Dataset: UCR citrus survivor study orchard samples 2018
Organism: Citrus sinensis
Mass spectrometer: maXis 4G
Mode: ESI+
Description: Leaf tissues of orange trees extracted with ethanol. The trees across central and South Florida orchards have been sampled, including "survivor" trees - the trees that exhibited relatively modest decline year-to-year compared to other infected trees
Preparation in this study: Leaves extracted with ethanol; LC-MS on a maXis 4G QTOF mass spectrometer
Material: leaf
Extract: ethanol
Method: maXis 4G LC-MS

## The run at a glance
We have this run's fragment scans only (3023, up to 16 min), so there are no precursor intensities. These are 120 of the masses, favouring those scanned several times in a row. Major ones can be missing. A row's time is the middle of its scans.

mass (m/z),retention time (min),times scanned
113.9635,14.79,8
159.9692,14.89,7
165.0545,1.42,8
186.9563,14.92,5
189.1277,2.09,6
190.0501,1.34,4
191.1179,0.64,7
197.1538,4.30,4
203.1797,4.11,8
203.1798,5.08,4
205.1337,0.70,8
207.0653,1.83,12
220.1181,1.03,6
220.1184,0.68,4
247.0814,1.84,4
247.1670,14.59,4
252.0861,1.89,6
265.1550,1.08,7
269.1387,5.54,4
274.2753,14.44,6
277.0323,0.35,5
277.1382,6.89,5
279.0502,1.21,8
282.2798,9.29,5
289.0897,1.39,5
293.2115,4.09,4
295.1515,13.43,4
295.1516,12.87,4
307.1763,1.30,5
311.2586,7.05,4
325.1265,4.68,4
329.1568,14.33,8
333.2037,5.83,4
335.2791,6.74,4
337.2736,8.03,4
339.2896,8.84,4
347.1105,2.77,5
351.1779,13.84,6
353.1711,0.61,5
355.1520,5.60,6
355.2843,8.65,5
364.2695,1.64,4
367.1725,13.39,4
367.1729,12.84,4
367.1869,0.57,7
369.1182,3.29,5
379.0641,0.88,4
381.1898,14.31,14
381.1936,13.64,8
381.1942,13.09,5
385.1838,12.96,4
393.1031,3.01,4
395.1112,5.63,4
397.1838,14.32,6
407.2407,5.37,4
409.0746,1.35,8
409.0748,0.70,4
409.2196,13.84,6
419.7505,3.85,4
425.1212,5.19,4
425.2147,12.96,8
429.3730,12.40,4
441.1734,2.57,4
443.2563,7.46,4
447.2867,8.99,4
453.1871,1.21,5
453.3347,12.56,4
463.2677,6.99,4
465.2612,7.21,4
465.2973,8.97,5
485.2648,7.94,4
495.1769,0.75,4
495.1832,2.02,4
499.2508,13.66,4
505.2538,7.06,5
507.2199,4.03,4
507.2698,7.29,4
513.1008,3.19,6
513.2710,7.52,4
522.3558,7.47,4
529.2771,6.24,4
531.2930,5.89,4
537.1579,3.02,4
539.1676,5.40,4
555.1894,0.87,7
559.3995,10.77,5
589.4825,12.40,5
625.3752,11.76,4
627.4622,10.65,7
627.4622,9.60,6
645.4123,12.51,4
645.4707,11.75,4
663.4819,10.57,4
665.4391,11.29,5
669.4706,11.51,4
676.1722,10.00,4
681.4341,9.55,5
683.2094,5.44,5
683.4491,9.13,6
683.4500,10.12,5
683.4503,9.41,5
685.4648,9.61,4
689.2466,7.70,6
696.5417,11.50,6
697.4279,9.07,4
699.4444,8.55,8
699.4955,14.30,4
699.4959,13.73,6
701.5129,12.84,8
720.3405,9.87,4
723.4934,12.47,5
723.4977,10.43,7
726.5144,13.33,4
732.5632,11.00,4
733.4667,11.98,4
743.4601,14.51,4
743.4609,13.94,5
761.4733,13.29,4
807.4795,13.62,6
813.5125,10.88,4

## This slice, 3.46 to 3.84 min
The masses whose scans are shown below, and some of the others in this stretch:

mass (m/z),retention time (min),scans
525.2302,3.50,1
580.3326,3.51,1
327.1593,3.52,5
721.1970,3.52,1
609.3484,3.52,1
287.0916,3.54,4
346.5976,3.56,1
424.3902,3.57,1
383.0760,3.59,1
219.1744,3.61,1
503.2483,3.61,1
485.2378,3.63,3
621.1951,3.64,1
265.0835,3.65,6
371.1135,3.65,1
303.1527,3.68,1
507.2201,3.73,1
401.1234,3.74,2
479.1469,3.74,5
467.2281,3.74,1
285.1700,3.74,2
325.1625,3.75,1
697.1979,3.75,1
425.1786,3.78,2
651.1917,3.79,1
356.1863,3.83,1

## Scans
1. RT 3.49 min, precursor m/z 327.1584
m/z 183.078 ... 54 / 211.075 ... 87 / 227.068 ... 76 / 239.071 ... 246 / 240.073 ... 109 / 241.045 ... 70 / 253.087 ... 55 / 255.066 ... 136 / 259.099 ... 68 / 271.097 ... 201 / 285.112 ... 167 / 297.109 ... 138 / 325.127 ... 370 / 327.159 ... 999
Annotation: Ion formula C20H23O4+; adduct and structure open. This scan alone may not settle the call.

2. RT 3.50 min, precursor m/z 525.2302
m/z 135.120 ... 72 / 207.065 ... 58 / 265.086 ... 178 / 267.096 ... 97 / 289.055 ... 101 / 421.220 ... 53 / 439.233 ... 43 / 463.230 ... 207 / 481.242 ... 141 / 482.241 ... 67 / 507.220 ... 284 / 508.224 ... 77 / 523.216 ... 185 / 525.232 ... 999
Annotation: Ion formula C24H38NaO11+; adduct and structure open. Estimated probability 0.93.
Peak formulas, by exact mass:
- 525.232: C24H38NaO11+ precursor
- 507.220: C24H36NaO10+ (H2O lost)
- 481.242: C23H38NaO9+ (CO2 lost)
- 463.230: C23H36NaO8+ (CH2O3 lost)
- 439.233: C23H35O8+ (CH3NaO3 lost)
- 421.220: C21H34NaO7+
- 289.055: C11H13O9+
- 265.086: C17H13O3+
- 207.065: C11H11O4+

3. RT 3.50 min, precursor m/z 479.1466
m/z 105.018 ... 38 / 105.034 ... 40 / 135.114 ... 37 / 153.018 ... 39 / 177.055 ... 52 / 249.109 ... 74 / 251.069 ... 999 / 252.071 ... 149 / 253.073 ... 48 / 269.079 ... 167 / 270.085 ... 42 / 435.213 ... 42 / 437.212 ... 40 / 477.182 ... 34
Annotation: Ion formula C28H24NaO6+; adduct and structure open. This scan alone may not settle the call.

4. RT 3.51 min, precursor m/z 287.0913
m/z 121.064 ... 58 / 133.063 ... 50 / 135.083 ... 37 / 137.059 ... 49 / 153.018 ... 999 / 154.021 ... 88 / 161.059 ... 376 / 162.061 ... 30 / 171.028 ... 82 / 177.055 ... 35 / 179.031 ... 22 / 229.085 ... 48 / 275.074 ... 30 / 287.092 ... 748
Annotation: Neutral formula C16H14O5 ([M+H]+); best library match isosakuranetin, SMILES COc1ccc(C2CC(=O)c3c(O)cc(O)cc3O2)cc1. Isomers are not excluded.
Peak formulas, by exact mass:
- 287.092: C16H15O5+ precursor
- 171.028: C7H7O5+
- 161.059: C10H9O2+
- 153.018: C7H5O4+
- 137.059: C8H9O2+
- 121.064: C8H9O+

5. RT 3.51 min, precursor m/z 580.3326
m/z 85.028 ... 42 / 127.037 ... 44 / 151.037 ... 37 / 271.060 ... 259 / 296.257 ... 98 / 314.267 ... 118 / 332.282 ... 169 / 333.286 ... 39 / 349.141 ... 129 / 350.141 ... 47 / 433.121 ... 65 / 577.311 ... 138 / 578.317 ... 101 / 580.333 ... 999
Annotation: Ion formula probably C27H50NO12+. This scan alone may not settle the call.

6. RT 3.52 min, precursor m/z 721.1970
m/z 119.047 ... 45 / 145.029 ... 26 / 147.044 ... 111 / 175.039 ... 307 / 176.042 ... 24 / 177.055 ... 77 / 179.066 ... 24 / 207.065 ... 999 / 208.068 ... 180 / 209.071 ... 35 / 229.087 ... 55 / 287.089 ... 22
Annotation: Ion formula probably C33H37O18+. Estimated probability 0.67.
Peak formulas, by exact mass:
- 229.087: C14H13O3+
- 207.065: C11H11O4+
- 177.055: C10H9O3+
- 175.039: C10H7O3+
- 147.044: C9H7O2+

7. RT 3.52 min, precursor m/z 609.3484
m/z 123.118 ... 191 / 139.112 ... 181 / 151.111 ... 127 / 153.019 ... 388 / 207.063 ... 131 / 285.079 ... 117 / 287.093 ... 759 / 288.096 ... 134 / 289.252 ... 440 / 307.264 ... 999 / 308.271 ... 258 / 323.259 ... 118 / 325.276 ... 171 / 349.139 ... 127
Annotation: Ion formula probably C29H53O13+. Estimated probability 0.51.
Peak formulas, by exact mass:
- 323.259: C20H35O3+
- 307.264: C20H35O2+
- 289.252: C20H33O+
- 153.019: C7H5O4+
- 151.111: C10H15O+
- 139.112: C9H15O+
- 123.118: C9H15+

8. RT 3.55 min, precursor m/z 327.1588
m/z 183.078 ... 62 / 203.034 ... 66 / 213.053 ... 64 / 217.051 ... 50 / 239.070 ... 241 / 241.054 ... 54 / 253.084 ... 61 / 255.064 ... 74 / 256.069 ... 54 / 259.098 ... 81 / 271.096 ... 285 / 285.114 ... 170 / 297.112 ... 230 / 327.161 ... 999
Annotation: C20H23O4+; most likely C20H22O4 as [M+H]+. No structure assigned. Estimated probability 0.96.
Peak formulas, by exact mass:
- 297.112: C18H17O4+ (C2H6 lost)
- 271.096: C16H15O4+ (C4H8 lost)
- 239.070: C15H11O3+ (C5H12O lost)
- 203.034: C11H7O4+
Chance of each structure for C20H22O4 [M+H]+:
- 29% Dentatin, C=CC(C)(C)c1c2c(c(OC)c3ccc(=O)oc13)C=CC(C)(C)O2
- 17% C=CC(C)(C)c1c(OC)c2c(c3ccc(=O)oc13)OC(C)(C)C=C2
- 54% other

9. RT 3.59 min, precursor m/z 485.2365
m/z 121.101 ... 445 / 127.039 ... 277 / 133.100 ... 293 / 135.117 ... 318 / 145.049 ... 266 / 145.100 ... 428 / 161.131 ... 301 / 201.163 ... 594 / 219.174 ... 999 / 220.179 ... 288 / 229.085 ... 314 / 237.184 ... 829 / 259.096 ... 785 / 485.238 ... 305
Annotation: Ion formula probably C24H37O10+. This scan alone may not settle the call. Estimated probability 0.77.
Peak formulas, by exact mass:
- 485.238: C24H37O10+ precursor
- 259.096: C15H15O4+
- 237.184: C15H25O2+
- 219.174: C15H23O+
- 145.049: C6H9O4+
- 135.117: C10H15+
- 127.039: C6H7O3+
- 121.101: C9H13+

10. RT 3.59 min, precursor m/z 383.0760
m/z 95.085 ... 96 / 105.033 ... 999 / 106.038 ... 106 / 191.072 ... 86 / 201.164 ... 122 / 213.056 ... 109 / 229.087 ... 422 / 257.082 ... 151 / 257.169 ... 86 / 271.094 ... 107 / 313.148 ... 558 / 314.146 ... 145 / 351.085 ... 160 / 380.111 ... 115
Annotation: Ion formula probably C20H15O8+.

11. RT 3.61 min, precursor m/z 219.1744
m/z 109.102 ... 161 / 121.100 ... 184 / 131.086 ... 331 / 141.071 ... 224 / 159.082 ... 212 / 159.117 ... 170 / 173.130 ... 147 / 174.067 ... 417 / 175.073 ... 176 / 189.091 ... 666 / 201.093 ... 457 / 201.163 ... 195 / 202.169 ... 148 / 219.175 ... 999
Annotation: Ion formula C15H23O+; adduct and structure open.

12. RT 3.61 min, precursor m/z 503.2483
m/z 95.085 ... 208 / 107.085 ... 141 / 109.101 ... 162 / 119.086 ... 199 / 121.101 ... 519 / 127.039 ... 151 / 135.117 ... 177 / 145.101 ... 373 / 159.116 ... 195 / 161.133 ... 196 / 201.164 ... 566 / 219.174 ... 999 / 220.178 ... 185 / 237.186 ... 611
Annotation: Ion formula probably C24H39O11+. Estimated probability 0.83.
Peak formulas, by exact mass:
- 237.186: C15H25O2+
- 219.174: C15H23O+
- 201.164: C15H21+
- 161.133: C12H17+
- 159.116: C12H15+
- 145.101: C11H13+
- 135.117: C10H15+
- 127.039: C6H7O3+
- 121.101: C9H13+
- 119.086: C9H11+
- 109.101: C8H13+
- 107.085: C8H11+
- 95.085: C7H11+

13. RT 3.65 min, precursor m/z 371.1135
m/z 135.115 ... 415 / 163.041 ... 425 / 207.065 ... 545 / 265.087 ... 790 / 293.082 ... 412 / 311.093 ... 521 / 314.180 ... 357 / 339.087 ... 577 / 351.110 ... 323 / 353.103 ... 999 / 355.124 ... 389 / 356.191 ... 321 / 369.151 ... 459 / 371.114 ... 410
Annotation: Ion formula C20H19O7+; adduct and structure open. Some main peaks are unassigned, so the spectrum may be mixed.

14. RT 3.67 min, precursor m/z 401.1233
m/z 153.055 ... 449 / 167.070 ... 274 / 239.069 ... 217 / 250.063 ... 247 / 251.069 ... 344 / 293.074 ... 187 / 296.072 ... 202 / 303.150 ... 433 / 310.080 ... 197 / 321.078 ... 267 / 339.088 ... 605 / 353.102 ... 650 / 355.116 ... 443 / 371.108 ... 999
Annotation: Ion formula C21H21O8+; adduct and structure open.

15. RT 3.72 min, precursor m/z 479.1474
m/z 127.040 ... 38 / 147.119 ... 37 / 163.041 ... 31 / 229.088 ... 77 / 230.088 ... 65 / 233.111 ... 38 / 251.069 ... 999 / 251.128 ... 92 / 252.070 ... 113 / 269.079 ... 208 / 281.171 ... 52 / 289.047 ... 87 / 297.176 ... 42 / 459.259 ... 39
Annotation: Ion formula C28H24NaO6+; adduct and structure open. Estimated probability 0.99.
Peak formulas, by exact mass:
- 289.047: C16H10NaO4+
- 269.079: C14H14NaO4+
- 251.069: C14H12NaO3+

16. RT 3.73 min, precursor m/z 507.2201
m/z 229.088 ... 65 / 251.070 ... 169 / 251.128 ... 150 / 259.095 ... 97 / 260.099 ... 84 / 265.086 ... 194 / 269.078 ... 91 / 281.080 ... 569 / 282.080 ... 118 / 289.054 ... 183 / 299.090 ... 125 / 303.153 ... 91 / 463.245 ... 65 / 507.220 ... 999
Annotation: Ion formula probably C24H36NaO10+. Another ion of the same compound would help confirm this.

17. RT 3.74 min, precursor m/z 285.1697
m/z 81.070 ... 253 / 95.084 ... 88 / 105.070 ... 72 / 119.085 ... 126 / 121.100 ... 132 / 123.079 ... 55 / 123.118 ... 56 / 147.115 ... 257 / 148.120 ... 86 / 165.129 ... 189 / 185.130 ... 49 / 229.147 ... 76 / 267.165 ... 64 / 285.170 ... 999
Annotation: Ion formula C15H25O5+; adduct and structure open.

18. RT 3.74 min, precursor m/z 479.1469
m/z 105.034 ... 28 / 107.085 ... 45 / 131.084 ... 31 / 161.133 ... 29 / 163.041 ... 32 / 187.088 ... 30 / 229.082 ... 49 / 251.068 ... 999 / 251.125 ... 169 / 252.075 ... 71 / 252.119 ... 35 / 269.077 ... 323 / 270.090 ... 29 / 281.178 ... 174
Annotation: Ion formula C28H24NaO6+; adduct and structure open. This scan alone may not settle the call. Estimated probability 0.97.
Peak formulas, by exact mass:
- 269.077: C14H14NaO4+
- 251.068: C14H12NaO3+
- 107.085: C8H11+

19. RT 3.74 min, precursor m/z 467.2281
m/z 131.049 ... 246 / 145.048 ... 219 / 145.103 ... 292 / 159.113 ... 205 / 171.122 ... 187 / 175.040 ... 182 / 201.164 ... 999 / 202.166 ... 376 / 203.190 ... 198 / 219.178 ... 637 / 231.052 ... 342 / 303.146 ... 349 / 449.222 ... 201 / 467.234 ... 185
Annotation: Ion formula probably C24H35O9+. This scan alone may not settle the call.

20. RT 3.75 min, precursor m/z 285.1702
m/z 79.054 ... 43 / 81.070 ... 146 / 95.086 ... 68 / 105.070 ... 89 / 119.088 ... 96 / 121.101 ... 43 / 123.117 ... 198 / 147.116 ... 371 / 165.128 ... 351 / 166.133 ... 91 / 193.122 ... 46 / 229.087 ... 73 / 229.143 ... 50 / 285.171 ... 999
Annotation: Ion formula C15H25O5+; adduct and structure open. Estimated probability 0.96.
Peak formulas, by exact mass:
- 285.171: C15H25O5+ precursor
- 229.143: C12H21O4+ (C3H4O lost)
- 193.122: C12H17O2+ (C3H8O3 lost)
- 165.128: C11H17O+
- 147.116: C11H15+
- 123.117: C9H15+
- 121.101: C9H13+
- 105.070: C8H9+
- 95.086: C7H11+
- 81.070: C6H9+
- 79.054: C6H7+
Chance of each structure for C15H24O5 [M+H]+:
- 19% CC(=O)OCCC(=O)C1(C)CC(OC(C)=O)CC1(C)C
- 16% CC(=O)OCCC12OC1(C)CC(OC(C)=O)CC2(C)C
- 10% CCC1(CC(=O)OC)CCC(CCOC(C)=O)CC1=O
- 55% other

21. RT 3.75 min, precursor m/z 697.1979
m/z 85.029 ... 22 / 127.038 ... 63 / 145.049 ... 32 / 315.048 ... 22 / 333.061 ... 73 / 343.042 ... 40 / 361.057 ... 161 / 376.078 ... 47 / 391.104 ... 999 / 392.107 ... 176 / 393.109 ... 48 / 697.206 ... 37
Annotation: C31H37O18+; most likely C31H36O18 as [M+H]+. No structure assigned.

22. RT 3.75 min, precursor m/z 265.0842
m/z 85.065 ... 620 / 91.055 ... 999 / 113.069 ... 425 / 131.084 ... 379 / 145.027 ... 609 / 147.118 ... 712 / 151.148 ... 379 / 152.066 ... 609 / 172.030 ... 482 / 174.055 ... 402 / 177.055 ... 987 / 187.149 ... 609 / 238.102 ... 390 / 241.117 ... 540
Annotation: Fragments with one fitting formula: 91.055 C7H7+, 85.065 C5H9O+. Commonly read as 91.055 (benzyl or tropylium), though other structures fit.

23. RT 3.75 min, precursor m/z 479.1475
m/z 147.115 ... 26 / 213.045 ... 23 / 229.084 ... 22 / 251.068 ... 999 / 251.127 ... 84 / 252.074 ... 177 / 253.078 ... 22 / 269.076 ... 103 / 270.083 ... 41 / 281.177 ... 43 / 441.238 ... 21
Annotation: Ion formula probably C28H24NaO6+. This scan alone may not settle the call. Estimated probability 0.81.
Peak formulas, by exact mass:
- 251.068: C14H12NaO3+

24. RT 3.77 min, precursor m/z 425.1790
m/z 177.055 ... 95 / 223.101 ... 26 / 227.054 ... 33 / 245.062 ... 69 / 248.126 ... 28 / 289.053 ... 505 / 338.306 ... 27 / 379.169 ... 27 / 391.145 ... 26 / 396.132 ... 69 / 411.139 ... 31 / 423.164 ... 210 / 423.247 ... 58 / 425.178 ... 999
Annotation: Ion formula probably C19H30NaO9+. Estimated probability 0.59.
Peak formulas, by exact mass:
- 425.178: C19H30NaO9+ precursor
- 289.053: C9H14NaO9+
- 245.062: C8H14NaO7+
- 227.054: C10H11O6+
- 177.055: C10H9O3+
Chance of each structure for C19H30O9 [M+Na]+:
- 5% C=CC(C)(CCC=C(C)C)OC1OC(COC(=O)CC(=O)O)C(O)C(O)C1O
- 5% CC(C)=CCCC(C)=CCOC1OC(COC(=O)CC(=O)O)C(O)C(O)C1O
- 90% other

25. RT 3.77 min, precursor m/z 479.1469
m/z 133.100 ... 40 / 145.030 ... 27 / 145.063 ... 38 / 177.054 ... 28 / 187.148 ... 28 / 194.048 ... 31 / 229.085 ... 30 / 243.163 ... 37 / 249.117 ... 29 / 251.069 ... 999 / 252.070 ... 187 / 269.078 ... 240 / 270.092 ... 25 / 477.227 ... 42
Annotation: Ion formula C28H24NaO6+; adduct and structure open. Estimated probability 0.99.
Peak formulas, by exact mass:
- 269.078: C14H14NaO4+
- 251.069: C16H11O3+
- 133.100: C10H13+

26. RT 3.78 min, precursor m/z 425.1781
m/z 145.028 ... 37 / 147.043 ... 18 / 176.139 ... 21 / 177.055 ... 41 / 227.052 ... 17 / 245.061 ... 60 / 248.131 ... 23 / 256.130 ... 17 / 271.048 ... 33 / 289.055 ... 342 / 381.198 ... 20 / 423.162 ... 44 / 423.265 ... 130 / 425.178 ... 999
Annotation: Ion formula probably C19H30NaO9+. Estimated probability 0.70.
Peak formulas, by exact mass:
- 425.178: C19H30NaO9+ precursor
- 289.055: C11H13O9+
- 227.052: C8H12NaO6+
- 177.055: C10H9O3+
- 147.043: C9H7O2+
- 145.028: C9H5O2+
Chance of each structure for C19H30O9 [M+Na]+:
- 7% C=CC(C)(CCC=C(C)C)OC1OC(COC(=O)CC(=O)O)C(O)C(O)C1O
- 4% CC(C)=CCCC(C)=CCOC1OC(COC(=O)CC(=O)O)C(O)C(O)C1O
- 89% other

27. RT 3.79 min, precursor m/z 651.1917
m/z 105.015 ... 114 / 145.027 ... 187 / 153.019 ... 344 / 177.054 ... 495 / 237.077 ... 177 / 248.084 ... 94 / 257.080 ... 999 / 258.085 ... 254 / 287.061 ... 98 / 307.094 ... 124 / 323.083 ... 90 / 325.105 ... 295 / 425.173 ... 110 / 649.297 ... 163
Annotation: Ion formula probably C30H35O16+. Estimated probability 0.89.
Peak formulas, by exact mass:
- 425.173: C28H25O4+
- 323.083: C8H19O13+
- 287.061: C8H15O11+
- 257.080: C15H13O4+
- 237.077: C12H13O5+
- 177.054: C10H9O3+
- 153.019: C7H5O4+

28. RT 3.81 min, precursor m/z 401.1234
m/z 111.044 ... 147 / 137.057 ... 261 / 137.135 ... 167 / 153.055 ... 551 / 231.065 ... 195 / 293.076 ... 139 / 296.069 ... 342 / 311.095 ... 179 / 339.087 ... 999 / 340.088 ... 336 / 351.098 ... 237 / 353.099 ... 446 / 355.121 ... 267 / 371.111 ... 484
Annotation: Ion formula C21H21O8+; adduct and structure open.

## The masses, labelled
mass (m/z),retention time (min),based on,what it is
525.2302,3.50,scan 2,C24H38NaO11+
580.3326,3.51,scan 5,tentatively C27H50NO12+
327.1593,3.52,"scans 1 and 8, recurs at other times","probably C20H22O4 [M+H]+ (perhaps background, or a peak's tail)"
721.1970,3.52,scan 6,tentatively C33H37O18+
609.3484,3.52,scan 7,tentatively C29H53O13+
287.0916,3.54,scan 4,"putatively isosakuranetin, C16H14O5 [M+H]+"
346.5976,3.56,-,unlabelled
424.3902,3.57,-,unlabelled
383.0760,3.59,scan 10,tentatively C20H15O8+
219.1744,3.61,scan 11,probably C15H23O+
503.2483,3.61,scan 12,tentatively C24H39O11+
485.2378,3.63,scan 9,tentatively C24H37O10+
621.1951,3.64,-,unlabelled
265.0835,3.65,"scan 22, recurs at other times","unlabelled (perhaps background, or a peak's tail)"
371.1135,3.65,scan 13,probably C20H19O7+ (the spectrum may be mixed)
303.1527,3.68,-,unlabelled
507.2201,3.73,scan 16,tentatively C24H36NaO10+
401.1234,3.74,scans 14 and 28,probably C21H21O8+
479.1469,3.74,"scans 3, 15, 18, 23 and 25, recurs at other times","probably C28H24NaO6+ (perhaps background, or a peak's tail)"
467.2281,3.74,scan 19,tentatively C24H35O9+
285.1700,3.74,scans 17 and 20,probably C15H25O5+
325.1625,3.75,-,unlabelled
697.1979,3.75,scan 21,probably C31H36O18 [M+H]+
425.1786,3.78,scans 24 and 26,tentatively C19H30NaO9+
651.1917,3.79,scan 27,tentatively C30H35O16+
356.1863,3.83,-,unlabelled